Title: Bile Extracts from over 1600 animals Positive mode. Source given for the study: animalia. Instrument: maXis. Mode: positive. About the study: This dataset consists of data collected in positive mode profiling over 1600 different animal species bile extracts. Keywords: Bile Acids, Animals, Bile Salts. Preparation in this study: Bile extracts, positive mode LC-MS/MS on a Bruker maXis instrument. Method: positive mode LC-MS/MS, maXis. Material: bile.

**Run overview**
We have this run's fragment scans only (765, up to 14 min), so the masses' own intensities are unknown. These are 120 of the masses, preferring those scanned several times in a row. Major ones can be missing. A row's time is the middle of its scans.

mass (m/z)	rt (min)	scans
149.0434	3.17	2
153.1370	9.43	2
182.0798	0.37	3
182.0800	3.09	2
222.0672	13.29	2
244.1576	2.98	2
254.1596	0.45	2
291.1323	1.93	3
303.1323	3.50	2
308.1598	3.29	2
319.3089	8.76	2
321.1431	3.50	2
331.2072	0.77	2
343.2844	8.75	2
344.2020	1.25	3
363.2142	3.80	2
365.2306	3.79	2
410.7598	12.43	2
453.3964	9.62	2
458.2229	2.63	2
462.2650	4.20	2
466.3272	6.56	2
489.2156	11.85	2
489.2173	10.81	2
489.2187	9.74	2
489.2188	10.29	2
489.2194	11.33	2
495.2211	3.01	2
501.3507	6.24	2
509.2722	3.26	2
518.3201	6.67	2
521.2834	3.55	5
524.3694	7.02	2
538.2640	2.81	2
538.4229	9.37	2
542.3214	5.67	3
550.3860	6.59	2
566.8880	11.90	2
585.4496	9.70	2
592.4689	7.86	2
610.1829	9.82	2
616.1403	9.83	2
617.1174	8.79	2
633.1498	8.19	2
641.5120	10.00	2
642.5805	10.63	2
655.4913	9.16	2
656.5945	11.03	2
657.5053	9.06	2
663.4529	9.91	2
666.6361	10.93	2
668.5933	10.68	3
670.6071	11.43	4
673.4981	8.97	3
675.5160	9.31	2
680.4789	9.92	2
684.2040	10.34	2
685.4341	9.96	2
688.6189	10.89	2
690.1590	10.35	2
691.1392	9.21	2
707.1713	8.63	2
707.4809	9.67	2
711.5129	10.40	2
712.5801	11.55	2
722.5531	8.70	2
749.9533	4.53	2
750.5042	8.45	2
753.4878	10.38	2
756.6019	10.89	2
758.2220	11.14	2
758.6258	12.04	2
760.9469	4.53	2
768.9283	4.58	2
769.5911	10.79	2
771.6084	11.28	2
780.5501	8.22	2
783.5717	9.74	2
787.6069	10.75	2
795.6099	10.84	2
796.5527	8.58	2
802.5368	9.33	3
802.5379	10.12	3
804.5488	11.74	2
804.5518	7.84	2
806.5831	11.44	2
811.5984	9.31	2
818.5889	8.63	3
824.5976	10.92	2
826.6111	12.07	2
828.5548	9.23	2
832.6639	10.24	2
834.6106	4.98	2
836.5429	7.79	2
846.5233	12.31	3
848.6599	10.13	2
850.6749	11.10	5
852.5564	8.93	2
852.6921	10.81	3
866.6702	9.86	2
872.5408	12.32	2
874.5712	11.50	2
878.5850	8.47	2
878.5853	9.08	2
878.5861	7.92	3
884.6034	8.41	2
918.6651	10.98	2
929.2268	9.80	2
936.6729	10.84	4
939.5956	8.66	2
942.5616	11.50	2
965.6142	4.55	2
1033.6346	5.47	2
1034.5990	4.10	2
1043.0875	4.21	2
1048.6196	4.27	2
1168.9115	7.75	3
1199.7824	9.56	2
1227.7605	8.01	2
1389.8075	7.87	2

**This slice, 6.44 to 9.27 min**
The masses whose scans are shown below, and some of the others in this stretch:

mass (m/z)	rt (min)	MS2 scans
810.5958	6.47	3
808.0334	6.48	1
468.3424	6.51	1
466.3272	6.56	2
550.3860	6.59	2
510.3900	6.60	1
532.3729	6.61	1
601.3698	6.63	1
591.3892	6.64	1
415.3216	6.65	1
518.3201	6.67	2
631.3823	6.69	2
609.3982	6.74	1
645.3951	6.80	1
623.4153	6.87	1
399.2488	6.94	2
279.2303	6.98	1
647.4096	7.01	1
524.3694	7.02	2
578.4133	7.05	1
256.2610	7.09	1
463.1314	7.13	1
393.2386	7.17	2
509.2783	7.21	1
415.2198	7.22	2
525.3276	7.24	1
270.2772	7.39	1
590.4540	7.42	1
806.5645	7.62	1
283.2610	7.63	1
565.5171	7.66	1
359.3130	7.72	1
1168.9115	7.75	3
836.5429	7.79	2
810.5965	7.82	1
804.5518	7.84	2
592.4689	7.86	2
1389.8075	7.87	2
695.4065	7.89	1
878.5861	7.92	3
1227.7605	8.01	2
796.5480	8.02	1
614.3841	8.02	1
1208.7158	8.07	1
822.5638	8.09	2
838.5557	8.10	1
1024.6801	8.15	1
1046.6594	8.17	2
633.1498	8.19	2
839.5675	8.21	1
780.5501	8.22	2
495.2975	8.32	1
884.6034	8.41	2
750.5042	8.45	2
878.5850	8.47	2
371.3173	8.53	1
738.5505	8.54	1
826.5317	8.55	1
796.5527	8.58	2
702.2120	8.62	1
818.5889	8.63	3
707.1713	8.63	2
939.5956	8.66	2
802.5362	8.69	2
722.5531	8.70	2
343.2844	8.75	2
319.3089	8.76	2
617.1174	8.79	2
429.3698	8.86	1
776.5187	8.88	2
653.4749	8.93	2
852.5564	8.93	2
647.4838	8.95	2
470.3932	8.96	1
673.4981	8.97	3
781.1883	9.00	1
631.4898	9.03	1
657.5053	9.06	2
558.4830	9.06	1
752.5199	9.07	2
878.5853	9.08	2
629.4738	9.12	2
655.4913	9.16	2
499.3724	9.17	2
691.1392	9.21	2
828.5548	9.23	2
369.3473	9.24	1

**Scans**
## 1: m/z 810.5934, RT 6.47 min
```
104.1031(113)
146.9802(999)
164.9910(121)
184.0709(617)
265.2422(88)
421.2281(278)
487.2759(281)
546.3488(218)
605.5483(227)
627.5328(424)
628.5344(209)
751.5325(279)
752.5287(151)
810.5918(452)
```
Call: A weak lead: PC O-36:2;O, C44H86NO8P, [M+Na]+. Estimated probability 0.60.
Peaks: 164.9910: C2H7NaO5P+; 146.9802: C2H5NaO4P+

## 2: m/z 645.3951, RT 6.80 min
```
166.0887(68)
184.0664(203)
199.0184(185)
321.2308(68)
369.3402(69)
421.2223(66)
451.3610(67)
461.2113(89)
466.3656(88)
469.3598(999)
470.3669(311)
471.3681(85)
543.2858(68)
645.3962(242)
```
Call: Ion C35H58NaO9+, likely [M+Na]+ of C35H58O9; structure open. A better scan would help confirm this. Estimated probability 0.89.
Peaks: 645.3962: C35H58NaO9+ precursor; 543.2858: C29H44NaO8+; 469.3598: C29H50NaO3+; 461.2113: C23H34NaO8+; 451.3610: C24H51O7+; 421.2223: C23H33O7+

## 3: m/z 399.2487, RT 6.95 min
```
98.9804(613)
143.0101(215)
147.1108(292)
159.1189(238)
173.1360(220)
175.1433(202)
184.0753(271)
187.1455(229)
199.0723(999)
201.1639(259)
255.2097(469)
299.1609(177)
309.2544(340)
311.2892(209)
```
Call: Tentatively Tri(butoxyethyl)phosphate, CCCCOCCOP(=O)(OCCOCCCC)OCCOCCCC (C18H39O7P, [M+H]+).

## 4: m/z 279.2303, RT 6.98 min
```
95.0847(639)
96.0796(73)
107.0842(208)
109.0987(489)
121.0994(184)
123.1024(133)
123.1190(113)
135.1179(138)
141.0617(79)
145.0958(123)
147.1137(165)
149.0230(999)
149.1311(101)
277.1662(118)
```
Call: The ion is C18H31O2+. Some main peaks are unassigned, so the spectrum may be mixed.

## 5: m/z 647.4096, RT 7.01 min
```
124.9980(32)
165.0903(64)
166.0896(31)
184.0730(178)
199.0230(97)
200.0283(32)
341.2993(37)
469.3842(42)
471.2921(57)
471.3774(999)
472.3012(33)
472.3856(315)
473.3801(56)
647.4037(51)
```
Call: Ion formula probably C35H60NaO9+. Estimated probability 0.72.
Peaks: 647.4037: C35H60NaO9+ precursor; 473.3801: C27H53O6+; 471.3774: C29H52NaO3+; 199.0230: C8H7O6+; 165.0903: C10H13O2+

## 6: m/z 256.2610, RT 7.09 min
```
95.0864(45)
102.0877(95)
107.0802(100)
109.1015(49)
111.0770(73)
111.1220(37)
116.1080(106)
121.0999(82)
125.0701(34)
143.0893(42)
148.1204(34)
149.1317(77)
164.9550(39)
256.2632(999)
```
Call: The ion is C16H34NO+. A better scan would help confirm this.

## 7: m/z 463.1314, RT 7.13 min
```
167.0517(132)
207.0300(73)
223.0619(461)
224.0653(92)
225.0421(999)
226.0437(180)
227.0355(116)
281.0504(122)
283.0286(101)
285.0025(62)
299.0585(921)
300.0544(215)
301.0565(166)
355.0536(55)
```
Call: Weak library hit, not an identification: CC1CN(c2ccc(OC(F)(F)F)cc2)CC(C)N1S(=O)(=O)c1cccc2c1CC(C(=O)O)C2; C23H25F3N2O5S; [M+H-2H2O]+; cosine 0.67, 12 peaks.

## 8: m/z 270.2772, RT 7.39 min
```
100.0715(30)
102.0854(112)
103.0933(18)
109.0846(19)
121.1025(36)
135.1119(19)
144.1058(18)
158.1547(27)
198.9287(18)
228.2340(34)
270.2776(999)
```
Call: Ion formula probably C17H36NO+. A better scan would help confirm this.

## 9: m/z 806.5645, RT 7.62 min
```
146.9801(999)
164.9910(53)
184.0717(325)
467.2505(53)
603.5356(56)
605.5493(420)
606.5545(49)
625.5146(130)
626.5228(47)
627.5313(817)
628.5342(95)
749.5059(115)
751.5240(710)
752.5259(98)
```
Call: Ion formula probably C46H81NO8P+. Estimated probability 0.78. Likely class: Glycerophospholipids.
Peaks: 751.5240: C43H76O8P+; 749.5059: C43H74O8P+; 627.5313: C41H71O4+; 605.5493: C39H73O4+; 603.5356: C39H71O4+; 467.2505: C25H40O6P+; 184.0717: C5H15NO4P+

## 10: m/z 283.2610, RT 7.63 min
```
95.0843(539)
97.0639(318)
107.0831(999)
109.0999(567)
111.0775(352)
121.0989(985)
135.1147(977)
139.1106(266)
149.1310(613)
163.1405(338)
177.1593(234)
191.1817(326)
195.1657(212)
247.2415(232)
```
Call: Ion formula probably C18H35O2+. A better scan would help confirm this. Estimated probability 0.78.
Peaks: 247.2415: C18H31+; 149.1310: C11H17+; 139.1106: C9H15O+; 135.1147: C10H15+; 121.0989: C9H13+; 109.0999: C8H13+; 97.0639: C6H9O+; 95.0843: C7H11+

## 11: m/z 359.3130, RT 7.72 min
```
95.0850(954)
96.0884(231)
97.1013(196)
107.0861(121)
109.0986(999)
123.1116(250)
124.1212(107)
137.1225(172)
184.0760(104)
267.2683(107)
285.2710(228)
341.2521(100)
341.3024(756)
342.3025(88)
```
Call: The ion is C21H43O4+. Estimated probability 0.98. Likely class: Glycerolipids. A better scan would help confirm this.
Peaks: 341.3024: C21H41O3+; 267.2683: C18H35O+; 107.0861: C8H11+; 97.1013: C7H13+; 95.0850: C7H11+

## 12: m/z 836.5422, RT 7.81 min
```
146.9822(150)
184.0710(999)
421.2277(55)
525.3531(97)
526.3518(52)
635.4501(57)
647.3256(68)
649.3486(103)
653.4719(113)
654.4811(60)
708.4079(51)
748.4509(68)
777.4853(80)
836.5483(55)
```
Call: Probably PC 38:7;O2, C46H78NO10P, as [M+H]+. Estimated probability 0.76.
Peaks: 748.4509: C41H67NO9P+; 649.3486: C35H54O9P+; 184.0710: C5H15NO4P+; 146.9822: C4H4O4P+

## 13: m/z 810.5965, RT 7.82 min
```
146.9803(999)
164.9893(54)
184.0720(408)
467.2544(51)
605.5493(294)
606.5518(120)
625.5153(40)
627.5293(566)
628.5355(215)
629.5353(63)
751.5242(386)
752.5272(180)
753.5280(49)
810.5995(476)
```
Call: Ion formula probably C46H85NO8P+. Estimated probability 0.90. Likely class: Glycerophospholipids. A better scan would help confirm this.
Peaks: 810.5995: C46H85NO8P+ precursor; 751.5242: C43H76O8P+; 627.5293: C41H71O4+; 605.5493: C39H73O4+; 467.2544: C25H40O6P+; 184.0720: C5H15NO4P+

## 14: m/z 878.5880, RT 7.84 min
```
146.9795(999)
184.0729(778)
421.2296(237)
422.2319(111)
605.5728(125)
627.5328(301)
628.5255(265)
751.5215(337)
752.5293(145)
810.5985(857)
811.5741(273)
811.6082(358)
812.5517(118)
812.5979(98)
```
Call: Ion formula probably C47H86NNaO10P+. Another ion of the same compound would help confirm this. Estimated probability 0.66.
Peaks: 146.9795: C2H5NaO4P+

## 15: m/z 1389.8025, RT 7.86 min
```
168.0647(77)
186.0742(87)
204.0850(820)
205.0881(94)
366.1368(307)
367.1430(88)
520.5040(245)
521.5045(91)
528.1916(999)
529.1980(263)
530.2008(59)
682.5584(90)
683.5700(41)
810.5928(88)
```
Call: The ion is C66H121N2O28+. Some main peaks are unassigned, so the spectrum may be mixed.

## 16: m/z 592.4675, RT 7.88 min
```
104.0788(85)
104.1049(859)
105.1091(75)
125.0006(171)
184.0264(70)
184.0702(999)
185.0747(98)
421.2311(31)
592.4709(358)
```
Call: The ion is C32H67NO6P+. Estimated probability 1.00. Likely class: Glycerophospholipids.
Peaks: 592.4709: C32H67NO6P+ precursor; 104.1049: C5H14NO+

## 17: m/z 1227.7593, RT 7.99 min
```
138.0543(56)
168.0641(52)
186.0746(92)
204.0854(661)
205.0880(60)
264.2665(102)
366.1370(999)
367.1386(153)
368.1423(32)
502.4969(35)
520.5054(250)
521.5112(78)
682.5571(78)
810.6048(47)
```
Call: Tentatively CCCCCCCCCCCCCC=CC(O)C(COC1OC(CO)C(OC2OC(CO)C(OC3OC(CO)C(O)C(O)C3NC(C)=O)C(OC3OC(CO)C(O)C(O)C3O)C2O)C(O)C1O)NC(=O)CCCCCCCCCCCCCCC or a related isomer (C60H110N2O23, [M+H]+). Estimated probability 0.52.
Peaks: 810.6048: C46H84NO10+; 366.1370: C14H24NO10+; 264.2665: C18H34N+; 204.0854: C8H14NO5+; 186.0746: C8H12NO4+; 168.0641: C8H10NO3+; 138.0543: C7H8NO2+

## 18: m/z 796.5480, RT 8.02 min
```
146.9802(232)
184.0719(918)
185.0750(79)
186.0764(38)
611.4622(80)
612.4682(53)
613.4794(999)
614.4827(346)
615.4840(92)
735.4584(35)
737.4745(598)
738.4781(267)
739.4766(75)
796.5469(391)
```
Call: Ion formula probably C42H80NNaO9P+. Estimated probability 0.64.
Peaks: 796.5469: C42H80NNaO9P+ precursor; 739.4766: C39H73NaO9P+; 737.4745: C39H71NaO9P+; 146.9802: C2H5NaO4P+

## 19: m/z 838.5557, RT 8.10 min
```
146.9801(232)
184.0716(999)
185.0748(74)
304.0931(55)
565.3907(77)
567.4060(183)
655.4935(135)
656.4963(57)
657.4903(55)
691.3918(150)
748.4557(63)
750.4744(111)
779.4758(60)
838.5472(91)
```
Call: Probably PC 38:6;O2, C46H80NO10P, as [M+H]+. Estimated probability 0.84.
Peaks: 779.4758: C43H72O10P+; 750.4744: C45H69NO6P+; 184.0716: C5H15NO4P+

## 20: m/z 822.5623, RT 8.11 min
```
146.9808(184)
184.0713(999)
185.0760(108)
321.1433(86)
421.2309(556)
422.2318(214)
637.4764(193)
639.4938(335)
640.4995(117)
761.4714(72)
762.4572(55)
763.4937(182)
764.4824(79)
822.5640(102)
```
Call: Ion formula probably C46H81NO9P+. Estimated probability 0.68.
Peaks: 822.5640: C46H81NO9P+ precursor; 764.4824: C42H71NO9P+; 184.0713: C5H15NO4P+

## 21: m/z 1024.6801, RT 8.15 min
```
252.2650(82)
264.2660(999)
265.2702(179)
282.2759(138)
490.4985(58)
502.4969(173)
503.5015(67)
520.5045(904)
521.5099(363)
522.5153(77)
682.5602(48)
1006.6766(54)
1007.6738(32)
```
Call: Tentatively iGb3Cer d18:1/16:0, CCCCCCCCCCCCCC=CC(O)C(COC1OC(CO)C(OC2OC(CO)C(O)C(OC3OC(CO)C(O)C(O)C3O)C2O)C(O)C1O)NC(=O)CCCCCCCCCCCCCCC or a related isomer (C52H97NO18, [M+H]+). Some main peaks are unassigned, so the spectrum may be mixed.

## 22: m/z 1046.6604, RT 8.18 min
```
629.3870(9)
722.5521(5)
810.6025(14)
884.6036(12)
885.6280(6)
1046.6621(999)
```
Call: Comes out with scan 21, and the two masses fit one molecule, C52H97NO18, as [M+H]+ there and [M+Na]+ here. The ion is then C52H97NNaO18+.
Chance of each structure for C52H97NO18 [M+Na]+: 0.23 CCCCCCCCCCCCCC=CC(O)C(COC1OC(CO)C(OC2OC(CO)C(OC3OC(CO)C(O)C(O)C3O)C(O)C2O)C(O)C1O)NC(=O)CCCCCCCCCCCCCCC; 0.10 iGb3Cer d18:0/16:1, CCCCCCCCCC=CCCCCC(=O)NC(COC1OC(CO)C(OC2OC(CO)C(O)C(OC3OC(CO)C(O)C(O)C3O)C2O)C(O)C1O)C(O)CCCCCCCCCCCCCCC; 0.07 iGb3Cer d18:1/16:0, CCCCCCCCCCCCCC=CC(O)C(COC1OC(CO)C(OC2OC(CO)C(O)C(OC3OC(CO)C(O)C(O)C3O)C2O)C(O)C1O)NC(=O)CCCCCCCCCCCCCCC; 0.05 CCCCCCCCCCCCCC=CC(O)C(COC1OC(COC2OC(COC3OC(CO)C(O)C(O)C3O)C(O)C(O)C2O)C(O)C(O)C1O)NC(=O)CCCCCCCCCCCCCCC; 0.55 other

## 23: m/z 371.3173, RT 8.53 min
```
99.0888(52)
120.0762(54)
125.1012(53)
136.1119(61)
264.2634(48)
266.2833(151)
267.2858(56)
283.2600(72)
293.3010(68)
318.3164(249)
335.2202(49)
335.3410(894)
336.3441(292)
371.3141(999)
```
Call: Losses from the precursor: HCl to 335.3410. Small ions: 136.1119 C9H14N+.

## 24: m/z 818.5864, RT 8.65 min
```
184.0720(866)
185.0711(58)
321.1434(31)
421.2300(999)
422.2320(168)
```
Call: A weak lead: PC 36:2;O2, C44H84NO10P, [M+H]+. The call may need more than this one scan. Estimated probability 0.53.
Peaks: 184.0720: C5H15NO4P+

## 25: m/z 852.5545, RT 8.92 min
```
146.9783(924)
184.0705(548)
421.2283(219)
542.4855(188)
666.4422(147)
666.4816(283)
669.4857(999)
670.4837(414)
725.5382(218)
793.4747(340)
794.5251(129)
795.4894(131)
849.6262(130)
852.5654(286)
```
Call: Losses from the precursor: C3H9N to 793.4747.

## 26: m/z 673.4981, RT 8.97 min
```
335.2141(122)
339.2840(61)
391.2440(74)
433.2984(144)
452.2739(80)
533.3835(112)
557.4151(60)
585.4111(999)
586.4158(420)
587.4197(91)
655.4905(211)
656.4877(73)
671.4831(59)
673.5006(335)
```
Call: Ion formula probably C39H70NaO7+. Estimated probability 0.54.
Peaks: 673.5006: C39H70NaO7+ precursor; 655.4905: C39H68NaO6+; 585.4111: C34H58NaO6+; 557.4151: C33H58NaO5+; 533.3835: C32H53O6+; 335.2141: C18H32NaO4+
Chance of each structure for C39H70O7 [M+Na]+: 0.08 CCCCCCCCC1OC1CCCCCCCC(=O)OCCCOC(=O)CCCCCCCC1OC1CC1OC1CCCCC; 0.92 other

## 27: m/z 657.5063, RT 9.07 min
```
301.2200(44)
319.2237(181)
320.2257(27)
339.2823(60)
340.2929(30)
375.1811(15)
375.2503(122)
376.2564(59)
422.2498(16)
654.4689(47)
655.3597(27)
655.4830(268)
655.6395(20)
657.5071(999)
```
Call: The ion is C39H70NaO6+. Estimated probability 0.91. Likely class: Glycerolipids. A better scan would help confirm this.
Peaks: 657.5071: C39H70NaO6+ precursor; 339.2823: C19H40NaO3+

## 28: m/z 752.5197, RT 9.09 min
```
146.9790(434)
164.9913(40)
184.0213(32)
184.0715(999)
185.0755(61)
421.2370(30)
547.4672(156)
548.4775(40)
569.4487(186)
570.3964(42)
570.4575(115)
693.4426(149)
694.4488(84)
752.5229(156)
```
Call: Ion formula probably C42H75NO8P+. Estimated probability 0.50.
Peaks: 752.5229: C42H75NO8P+ precursor; 693.4426: C39H66O8P+; 570.4575: C33H65NO4P+; 547.4672: C35H63O4+; 184.0715: C5H15NO4P+

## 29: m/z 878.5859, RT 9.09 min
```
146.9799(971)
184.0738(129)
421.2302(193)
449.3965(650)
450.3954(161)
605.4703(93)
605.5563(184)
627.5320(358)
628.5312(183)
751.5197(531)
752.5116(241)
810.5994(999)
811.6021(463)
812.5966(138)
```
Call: Ion formula probably C47H86NNaO10P+. Another ion of the same compound would help confirm this. Estimated probability 0.54.
Peaks: 146.9799: C2H5NaO4P+

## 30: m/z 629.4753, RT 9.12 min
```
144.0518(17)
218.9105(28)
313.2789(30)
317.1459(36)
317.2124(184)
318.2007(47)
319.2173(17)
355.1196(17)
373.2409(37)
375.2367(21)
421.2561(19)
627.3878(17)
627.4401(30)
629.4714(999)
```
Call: The ion is C37H66NaO6+. A better scan would help confirm this.

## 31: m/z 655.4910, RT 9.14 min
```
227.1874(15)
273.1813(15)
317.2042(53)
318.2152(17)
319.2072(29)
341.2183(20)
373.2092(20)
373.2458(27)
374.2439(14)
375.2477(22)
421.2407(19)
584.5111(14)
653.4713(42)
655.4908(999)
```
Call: Ion formula probably C39H68NaO6+. A better scan would help confirm this.

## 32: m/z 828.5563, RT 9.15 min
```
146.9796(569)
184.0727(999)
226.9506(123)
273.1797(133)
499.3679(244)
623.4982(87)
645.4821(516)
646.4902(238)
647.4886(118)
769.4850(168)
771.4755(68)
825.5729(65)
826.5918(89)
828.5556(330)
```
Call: Ion formula probably C46H80NNaO8P+. Estimated probability 0.84. Likely class: Glycerophospholipids. A better scan would help confirm this.
Peaks: 828.5556: C46H80NNaO8P+ precursor; 273.1797: C16H26NaO2+; 146.9796: C2H5NaO4P+

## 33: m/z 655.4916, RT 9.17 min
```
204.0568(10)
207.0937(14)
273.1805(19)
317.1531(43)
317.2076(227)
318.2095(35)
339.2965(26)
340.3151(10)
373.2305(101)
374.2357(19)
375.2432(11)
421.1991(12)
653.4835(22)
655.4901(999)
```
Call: Ion formula probably C39H68NaO6+.
Peaks: 655.4901: C39H68NaO6+ precursor; 373.2305: C21H34NaO4+

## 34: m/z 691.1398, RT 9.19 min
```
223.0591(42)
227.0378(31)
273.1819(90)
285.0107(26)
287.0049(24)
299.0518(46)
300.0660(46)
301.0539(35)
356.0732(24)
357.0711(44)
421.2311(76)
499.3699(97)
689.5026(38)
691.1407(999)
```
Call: Likely inorganic or metal-containing ion. A better scan would help confirm this. Estimated probability 0.70.

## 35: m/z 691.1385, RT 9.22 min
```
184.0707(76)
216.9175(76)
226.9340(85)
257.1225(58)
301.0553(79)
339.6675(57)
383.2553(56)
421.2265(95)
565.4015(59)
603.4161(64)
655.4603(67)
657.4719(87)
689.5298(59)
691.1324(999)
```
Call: Likely inorganic or metal-containing ion. A better scan would help confirm this. Estimated probability 0.73.

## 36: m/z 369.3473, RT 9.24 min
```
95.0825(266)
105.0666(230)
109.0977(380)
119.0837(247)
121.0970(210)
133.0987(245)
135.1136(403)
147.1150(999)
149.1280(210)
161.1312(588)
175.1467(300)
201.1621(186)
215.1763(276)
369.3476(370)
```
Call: Ion C27H45+, likely [M+H-2H2O]+ of C27H48O2; structure open. Estimated probability 0.83. Likely class: Steroids and steroid derivatives.
Peaks: 369.3476: C27H45+ precursor; 215.1763: C16H23+; 201.1621: C15H21+; 175.1467: C13H19+; 161.1312: C12H17+; 147.1150: C11H15+; 119.0837: C9H11+
Chance of each structure for C27H48O2 [M+H-2H2O]+: 0.13 5-beta-cholestan-3-beta,6-beta-diol, CC(C)CCCC(C)C1CCC2C3CC(O)C4CC(O)CCC4(C)C3CCC12C; 0.06 CC(C)CCCC(C)C1CCC2C3CCC4CC(O)CC(O)C4(C)C3CCC12C; 0.05 5beta-cholestane-3alpha,7alpha-diol, CC(C)CCCC(C)C1CCC2C3C(O)CC4CC(O)CCC4(C)C3CCC12C; 0.05 5alpha-Hydroxycholesterol, CC(C)CCCC(C)C1CCC2C3CCC4(O)CC(O)CCC4(C)C3CCC12C; 0.71 other

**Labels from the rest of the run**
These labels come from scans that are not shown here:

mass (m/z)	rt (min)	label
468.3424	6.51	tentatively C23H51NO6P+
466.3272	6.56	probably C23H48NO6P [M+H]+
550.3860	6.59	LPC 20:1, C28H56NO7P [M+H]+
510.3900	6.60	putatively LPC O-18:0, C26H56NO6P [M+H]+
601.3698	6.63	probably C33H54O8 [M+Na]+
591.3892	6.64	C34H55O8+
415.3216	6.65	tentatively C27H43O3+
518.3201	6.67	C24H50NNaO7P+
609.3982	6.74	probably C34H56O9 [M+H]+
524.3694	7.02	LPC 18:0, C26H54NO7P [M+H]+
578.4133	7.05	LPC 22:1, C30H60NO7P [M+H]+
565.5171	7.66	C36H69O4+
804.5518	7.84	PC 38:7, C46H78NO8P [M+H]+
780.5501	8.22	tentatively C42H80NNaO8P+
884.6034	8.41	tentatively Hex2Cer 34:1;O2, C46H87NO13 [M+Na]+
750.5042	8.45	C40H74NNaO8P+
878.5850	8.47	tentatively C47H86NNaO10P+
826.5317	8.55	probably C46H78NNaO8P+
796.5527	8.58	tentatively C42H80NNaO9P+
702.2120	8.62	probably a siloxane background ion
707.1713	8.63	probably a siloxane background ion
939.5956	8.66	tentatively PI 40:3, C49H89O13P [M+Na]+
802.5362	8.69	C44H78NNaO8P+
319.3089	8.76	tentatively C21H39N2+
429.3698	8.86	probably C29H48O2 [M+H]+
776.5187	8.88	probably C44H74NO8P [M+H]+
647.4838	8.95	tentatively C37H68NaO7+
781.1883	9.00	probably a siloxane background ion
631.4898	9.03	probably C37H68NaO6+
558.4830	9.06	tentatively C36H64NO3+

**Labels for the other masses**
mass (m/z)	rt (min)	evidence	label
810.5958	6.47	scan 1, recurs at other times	tentatively PC O-36:2;O, C44H86NO8P [M+Na]+ (perhaps background, or a peak's tail)
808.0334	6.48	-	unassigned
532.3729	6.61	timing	probably [M+Na]+ of the molecule that gives 510.3900 (putatively LPC O-18:0)
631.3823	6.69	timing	probably [M+Na]+ of the molecule that gives 609.3982 (C34H56O9)
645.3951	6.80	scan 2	probably C35H58O9 [M+Na]+
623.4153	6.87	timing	probably [M+H]+ of the molecule that gives 645.3951 (C35H58O9)
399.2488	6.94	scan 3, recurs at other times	tentatively Tri(butoxyethyl)phosphate, C18H39O7P [M+H]+, usually a lab contaminant (perhaps background, or a peak's tail)
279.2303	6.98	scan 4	probably C18H31O2+ (the spectrum may be mixed)
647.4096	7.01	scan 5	tentatively C35H60NaO9+
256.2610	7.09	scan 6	probably C16H34NO+
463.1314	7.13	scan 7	unassigned
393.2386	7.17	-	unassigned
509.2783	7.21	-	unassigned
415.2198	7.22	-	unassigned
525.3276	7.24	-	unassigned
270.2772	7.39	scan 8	tentatively C17H36NO+
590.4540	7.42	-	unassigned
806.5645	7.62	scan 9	tentatively C46H81NO8P+
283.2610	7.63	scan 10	tentatively C18H35O2+
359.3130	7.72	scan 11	probably C21H43O4+
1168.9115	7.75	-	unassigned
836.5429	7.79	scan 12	likely PC 38:7;O2, C46H78NO10P [M+H]+
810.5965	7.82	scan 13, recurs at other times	tentatively C46H85NO8P+ (perhaps background, or a peak's tail)
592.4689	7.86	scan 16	C32H67NO6P+
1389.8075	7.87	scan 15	probably C66H121N2O28+ (the spectrum may be mixed)
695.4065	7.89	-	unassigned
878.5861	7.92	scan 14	tentatively C47H86NNaO10P+
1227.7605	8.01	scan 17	tentatively CCCCCCCCCCCCCC=CC(O)C(COC1OC(CO)C(OC2OC(CO)C(OC3OC(CO)C(O)C(O)C3NC(C)=O)C(OC3OC(CO)C(O)C(O)C3O)C2O)C(O)C1O)NC(=O)CCCCCCCCCCCCCCC or an isomer, C60H110N2O23 [M+H]+
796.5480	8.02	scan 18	tentatively C42H80NNaO9P+
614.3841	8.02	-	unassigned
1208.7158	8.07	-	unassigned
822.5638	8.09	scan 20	tentatively C46H81NO9P+
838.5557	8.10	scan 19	likely PC 38:6;O2, C46H80NO10P [M+H]+
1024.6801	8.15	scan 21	tentatively iGb3Cer d18:1/16:0 or an isomer, C52H97NO18 [M+H]+ (the spectrum may be mixed)
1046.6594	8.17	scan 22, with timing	probably [M+Na]+ of the molecule that gives 1024.6801 (tentatively iGb3Cer d18:1/16:0 or an isomer)
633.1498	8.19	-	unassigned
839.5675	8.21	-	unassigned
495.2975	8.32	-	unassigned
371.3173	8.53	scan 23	unassigned
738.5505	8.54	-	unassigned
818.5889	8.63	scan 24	tentatively PC 36:2;O2, C44H84NO10P [M+H]+
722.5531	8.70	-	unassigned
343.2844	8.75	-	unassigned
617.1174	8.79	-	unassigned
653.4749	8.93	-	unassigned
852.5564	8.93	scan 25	unassigned
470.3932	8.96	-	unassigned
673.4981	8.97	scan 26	tentatively C39H70NaO7+
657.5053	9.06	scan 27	probably C39H70NaO6+
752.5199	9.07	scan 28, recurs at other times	tentatively C42H75NO8P+ (perhaps background, or a peak's tail)
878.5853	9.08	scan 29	tentatively C47H86NNaO10P+
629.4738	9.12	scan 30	probably C37H66NaO6+
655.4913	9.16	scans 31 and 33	tentatively C39H68NaO6+
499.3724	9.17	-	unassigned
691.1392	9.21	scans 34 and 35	probably an inorganic or metal-containing ion
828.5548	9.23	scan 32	tentatively C46H80NNaO8P+
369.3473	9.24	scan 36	probably C27H48O2 [M+H-2H2O]+

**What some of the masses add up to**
- At 6.60 min, 2 masses probably come from one molecule, putatively LPC O-18:0 (C26H56NO6P): 510.3900 [M+H]+ and 532.3729 [M+Na]+.
- At 6.74 min, 2 masses probably come from one molecule, C34H56O9: 609.3982 [M+H]+ and 631.3823 [M+Na]+.
- At 6.80 min, 2 masses probably come from one molecule, C35H58O9: 645.3951 [M+Na]+ and 623.4153 [M+H]+.
- At 8.15 min, 2 masses probably come from one molecule, tentatively iGb3Cer d18:1/16:0 or an isomer (C52H97NO18): 1024.6801 [M+H]+ and 1046.6594 [M+Na]+.